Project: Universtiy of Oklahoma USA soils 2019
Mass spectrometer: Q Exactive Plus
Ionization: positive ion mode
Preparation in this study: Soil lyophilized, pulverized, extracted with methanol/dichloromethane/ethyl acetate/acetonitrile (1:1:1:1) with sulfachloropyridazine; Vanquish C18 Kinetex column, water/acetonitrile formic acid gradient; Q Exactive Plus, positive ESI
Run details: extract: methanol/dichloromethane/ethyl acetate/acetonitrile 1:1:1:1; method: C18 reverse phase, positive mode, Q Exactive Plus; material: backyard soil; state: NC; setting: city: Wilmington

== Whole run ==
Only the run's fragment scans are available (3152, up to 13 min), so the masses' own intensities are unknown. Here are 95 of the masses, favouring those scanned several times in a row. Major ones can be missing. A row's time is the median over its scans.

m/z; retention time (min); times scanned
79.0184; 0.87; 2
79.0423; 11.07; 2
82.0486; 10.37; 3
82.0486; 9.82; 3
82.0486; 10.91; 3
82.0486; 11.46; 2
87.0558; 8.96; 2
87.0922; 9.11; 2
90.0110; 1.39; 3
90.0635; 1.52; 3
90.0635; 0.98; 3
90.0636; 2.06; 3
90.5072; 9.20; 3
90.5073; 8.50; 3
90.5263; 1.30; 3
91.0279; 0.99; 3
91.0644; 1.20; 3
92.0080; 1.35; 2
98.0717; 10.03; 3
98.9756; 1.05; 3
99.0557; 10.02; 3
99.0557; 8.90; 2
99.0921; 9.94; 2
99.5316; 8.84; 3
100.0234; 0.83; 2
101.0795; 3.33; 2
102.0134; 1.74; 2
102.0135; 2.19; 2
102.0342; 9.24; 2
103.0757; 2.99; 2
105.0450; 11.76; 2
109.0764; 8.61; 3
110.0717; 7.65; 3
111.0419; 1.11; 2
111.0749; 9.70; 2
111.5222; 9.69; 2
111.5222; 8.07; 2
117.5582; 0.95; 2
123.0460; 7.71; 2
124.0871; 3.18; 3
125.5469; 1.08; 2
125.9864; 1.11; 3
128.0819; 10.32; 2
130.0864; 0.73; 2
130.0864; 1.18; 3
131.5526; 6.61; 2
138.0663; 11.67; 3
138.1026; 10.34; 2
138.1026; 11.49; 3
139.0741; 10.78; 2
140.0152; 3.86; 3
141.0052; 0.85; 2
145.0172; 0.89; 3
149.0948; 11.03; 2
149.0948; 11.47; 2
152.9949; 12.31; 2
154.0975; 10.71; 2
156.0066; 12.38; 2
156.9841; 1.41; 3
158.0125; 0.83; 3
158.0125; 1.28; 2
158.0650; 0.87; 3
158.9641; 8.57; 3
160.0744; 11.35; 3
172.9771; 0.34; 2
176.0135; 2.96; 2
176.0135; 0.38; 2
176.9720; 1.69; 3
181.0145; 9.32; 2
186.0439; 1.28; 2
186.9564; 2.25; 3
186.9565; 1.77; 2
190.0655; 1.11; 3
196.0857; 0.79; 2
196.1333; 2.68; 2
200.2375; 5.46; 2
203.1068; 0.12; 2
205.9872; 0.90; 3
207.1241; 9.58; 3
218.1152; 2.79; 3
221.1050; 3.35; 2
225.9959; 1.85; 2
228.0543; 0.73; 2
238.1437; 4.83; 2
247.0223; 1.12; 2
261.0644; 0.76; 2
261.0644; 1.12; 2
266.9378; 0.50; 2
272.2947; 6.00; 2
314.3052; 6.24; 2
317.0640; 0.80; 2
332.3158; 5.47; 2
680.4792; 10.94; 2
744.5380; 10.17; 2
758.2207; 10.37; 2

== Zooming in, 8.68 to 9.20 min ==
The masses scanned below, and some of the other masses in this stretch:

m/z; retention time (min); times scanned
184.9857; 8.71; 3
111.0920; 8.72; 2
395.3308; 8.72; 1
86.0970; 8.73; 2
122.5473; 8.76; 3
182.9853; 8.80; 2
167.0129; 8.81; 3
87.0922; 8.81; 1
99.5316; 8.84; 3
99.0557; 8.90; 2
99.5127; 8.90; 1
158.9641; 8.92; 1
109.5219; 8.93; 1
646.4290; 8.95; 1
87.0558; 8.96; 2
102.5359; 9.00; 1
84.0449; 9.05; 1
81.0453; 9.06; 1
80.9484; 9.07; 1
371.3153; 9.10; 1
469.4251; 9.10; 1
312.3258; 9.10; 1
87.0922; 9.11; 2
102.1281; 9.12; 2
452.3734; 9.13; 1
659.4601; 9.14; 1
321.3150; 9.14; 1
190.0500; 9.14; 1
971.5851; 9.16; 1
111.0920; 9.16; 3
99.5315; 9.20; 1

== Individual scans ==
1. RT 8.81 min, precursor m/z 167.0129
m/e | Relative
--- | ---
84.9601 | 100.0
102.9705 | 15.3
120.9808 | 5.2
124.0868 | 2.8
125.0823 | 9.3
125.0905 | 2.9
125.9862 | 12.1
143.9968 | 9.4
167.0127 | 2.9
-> Reads as inorganic or metal-containing ion. (p = 0.80)

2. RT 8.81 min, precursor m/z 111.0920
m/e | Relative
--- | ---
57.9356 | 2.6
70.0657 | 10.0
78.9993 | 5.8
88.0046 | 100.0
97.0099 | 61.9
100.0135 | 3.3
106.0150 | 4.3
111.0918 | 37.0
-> The ion is C6H11N2+. A better scan would help confirm this. Much of the strong signal is not assigned to this ion.

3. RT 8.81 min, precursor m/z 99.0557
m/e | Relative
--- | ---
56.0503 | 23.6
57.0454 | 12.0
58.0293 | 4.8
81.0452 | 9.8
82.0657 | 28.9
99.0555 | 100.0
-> Ion C4H7N2O+, likely [M+H]+ of C4H6N2O; structure open. (p = 0.89).
Assigned peaks: m/z 56.0503 C3H6N+ (HNCO lost) | m/z 57.0454 C2H5N2+ (C2H2O lost) | m/z 58.0293 C2H4NO+ (C2H3N lost) | m/z 81.0452 C4H5N2+ (H2O lost) | m/z 99.0555 precursor

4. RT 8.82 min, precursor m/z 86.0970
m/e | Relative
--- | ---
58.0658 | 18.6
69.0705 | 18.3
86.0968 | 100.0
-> Ion C5H12N+, likely [M+H]+ of C5H11N; structure open. (p = 0.87).
Structure candidates for C5H11N [M+H]+, most likely first: Piperidine, C1CCNCC1 0.36 | other 0.64
Assigned peaks: m/z 58.0658 C3H8N+ (C2H4 lost) | m/z 69.0705 C5H9+ (NH3 lost) | m/z 86.0968 precursor

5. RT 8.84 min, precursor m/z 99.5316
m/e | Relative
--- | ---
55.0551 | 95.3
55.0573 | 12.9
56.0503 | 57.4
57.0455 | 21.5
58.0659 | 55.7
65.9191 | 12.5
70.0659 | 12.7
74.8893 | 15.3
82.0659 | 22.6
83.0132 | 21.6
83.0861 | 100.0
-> No annotation.

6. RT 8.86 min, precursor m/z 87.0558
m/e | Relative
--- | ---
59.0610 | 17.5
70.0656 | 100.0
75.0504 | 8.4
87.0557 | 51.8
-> The ion is C3H7N2O+. A better scan would help confirm this.

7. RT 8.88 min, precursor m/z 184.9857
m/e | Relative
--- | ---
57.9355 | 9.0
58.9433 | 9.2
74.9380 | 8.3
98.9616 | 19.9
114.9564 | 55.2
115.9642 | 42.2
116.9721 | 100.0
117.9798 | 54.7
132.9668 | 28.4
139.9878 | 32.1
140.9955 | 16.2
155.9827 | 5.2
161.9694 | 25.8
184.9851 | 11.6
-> Reads as inorganic or metal-containing ion. (p = 0.80)

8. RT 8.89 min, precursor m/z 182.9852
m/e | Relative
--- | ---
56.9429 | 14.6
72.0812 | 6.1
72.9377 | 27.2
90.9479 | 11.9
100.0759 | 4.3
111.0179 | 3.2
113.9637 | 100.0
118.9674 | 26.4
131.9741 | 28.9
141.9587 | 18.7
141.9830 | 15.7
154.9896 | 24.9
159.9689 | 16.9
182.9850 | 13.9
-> Reads as inorganic or metal-containing ion. (p = 0.80)

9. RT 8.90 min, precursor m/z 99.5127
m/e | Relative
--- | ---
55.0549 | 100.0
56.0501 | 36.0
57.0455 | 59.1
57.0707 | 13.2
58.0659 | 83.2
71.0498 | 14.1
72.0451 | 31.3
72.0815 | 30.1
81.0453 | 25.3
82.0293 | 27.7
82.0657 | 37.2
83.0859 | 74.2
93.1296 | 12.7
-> No annotation.

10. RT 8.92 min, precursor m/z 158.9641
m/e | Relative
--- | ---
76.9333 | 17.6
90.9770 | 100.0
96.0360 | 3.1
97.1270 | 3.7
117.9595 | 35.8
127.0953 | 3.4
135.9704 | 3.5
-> Reads as salt cluster ion. (p = 0.80)

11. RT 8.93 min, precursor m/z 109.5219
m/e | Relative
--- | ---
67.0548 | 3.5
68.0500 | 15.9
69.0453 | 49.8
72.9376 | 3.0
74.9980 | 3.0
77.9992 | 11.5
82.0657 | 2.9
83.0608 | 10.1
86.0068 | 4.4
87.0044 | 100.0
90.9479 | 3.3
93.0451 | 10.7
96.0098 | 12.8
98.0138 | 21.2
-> Not annotated.

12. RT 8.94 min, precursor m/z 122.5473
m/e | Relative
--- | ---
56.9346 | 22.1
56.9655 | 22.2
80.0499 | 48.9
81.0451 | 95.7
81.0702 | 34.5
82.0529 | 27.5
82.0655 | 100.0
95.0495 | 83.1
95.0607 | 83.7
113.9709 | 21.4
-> Unknown.

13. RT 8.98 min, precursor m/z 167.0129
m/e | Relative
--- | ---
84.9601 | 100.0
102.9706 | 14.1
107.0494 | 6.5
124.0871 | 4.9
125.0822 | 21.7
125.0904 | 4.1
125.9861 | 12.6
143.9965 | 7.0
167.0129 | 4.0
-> Reads as inorganic or metal-containing ion. (p = 0.80)

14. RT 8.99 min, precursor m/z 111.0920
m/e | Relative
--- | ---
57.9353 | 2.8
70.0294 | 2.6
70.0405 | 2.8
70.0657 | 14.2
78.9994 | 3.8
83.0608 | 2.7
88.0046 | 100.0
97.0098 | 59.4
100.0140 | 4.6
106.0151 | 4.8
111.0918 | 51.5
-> The ion is C6H11N2+. A better scan would help confirm this. Much of the strong signal is not assigned to this ion.

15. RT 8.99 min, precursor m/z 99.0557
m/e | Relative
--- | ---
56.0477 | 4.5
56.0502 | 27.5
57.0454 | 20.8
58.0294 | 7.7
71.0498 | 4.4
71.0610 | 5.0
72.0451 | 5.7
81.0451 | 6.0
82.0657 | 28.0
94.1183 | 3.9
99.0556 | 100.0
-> Ion C4H7N2O+, likely [M+H]+ of C4H6N2O; structure open. (p = 0.95).
Assigned peaks: m/z 56.0502 C3H6N+ (HNCO lost) | m/z 57.0454 C2H5N2+ (C2H2O lost) | m/z 58.0294 C2H4NO+ (C2H3N lost) | m/z 71.0610 C3H7N2+ (CO lost) | m/z 72.0451 C3H6NO+ (HCN lost) | m/z 81.0451 C4H5N2+ (H2O lost) | m/z 99.0556 precursor

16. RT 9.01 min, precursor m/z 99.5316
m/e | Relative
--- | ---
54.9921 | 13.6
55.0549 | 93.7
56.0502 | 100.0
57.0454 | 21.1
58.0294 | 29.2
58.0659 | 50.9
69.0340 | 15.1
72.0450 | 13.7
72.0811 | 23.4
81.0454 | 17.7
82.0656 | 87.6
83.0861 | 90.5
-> No annotation.

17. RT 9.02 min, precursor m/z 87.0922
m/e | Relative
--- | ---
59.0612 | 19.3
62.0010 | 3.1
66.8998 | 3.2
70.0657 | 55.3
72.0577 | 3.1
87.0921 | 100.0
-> Ion C4H11N2+, likely [M+H]+ of C4H10N2; structure open. (p = 0.84).
Assigned peaks: m/z 59.0612 C2H7N2+ (C2H4 lost) | m/z 70.0657 C4H8N+ (NH3 lost) | m/z 87.0921 precursor

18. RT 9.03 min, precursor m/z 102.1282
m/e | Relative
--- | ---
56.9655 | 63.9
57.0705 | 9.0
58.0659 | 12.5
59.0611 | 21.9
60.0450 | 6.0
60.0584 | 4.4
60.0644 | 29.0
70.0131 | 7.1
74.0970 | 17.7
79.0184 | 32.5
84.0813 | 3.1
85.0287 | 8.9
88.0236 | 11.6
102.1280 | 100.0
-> Tentative composition C6H16N+.

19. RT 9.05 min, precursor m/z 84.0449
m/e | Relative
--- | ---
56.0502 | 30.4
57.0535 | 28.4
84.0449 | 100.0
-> Ion C4H6NO+, likely [M+H]+ of C4H5NO; structure open. A better scan would help confirm this. (p = 0.72).
Assigned peaks: m/z 56.0502 C3H6N+ (CO lost) | m/z 84.0449 precursor

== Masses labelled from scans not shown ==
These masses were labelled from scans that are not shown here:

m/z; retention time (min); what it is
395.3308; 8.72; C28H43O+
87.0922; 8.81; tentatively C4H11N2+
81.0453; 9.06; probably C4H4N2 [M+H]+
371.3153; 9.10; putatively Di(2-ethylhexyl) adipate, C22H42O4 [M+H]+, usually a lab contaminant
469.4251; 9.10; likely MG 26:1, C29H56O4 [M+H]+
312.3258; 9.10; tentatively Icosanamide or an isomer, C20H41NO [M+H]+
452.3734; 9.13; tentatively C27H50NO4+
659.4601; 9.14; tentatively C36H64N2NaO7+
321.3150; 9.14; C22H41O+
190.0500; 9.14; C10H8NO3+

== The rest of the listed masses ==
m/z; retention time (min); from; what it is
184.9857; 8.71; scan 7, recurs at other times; probably an inorganic or metal-containing ion (perhaps background, or a peak's tail)
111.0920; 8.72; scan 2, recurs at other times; probably C6H11N2+ (the spectrum may be mixed) (perhaps background, or a peak's tail)
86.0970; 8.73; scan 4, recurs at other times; probably C5H11N [M+H]+ (perhaps background, or a peak's tail)
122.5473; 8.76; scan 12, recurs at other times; unlabelled (perhaps background, or a peak's tail)
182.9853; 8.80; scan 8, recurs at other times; probably an inorganic or metal-containing ion (perhaps background, or a peak's tail)
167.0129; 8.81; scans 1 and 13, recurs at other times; probably an inorganic or metal-containing ion (perhaps background, or a peak's tail)
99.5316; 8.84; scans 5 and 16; unlabelled
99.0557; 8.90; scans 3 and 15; probably C4H6N2O [M+H]+
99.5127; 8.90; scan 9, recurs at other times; unlabelled (perhaps background, or a peak's tail)
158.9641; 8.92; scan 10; probably a salt cluster ion
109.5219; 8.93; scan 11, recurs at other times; unlabelled (perhaps background, or a peak's tail)
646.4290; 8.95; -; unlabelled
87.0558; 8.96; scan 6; probably C3H7N2O+
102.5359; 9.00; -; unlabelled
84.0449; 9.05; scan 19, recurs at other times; probably C4H5NO [M+H]+ (perhaps background, or a peak's tail)
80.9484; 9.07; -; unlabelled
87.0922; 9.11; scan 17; probably C4H10N2 [M+H]+
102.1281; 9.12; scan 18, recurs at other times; tentatively C6H16N+ (perhaps background, or a peak's tail)
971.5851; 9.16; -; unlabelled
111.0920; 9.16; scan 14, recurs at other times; probably C6H11N2+ (the spectrum may be mixed) (perhaps background, or a peak's tail)
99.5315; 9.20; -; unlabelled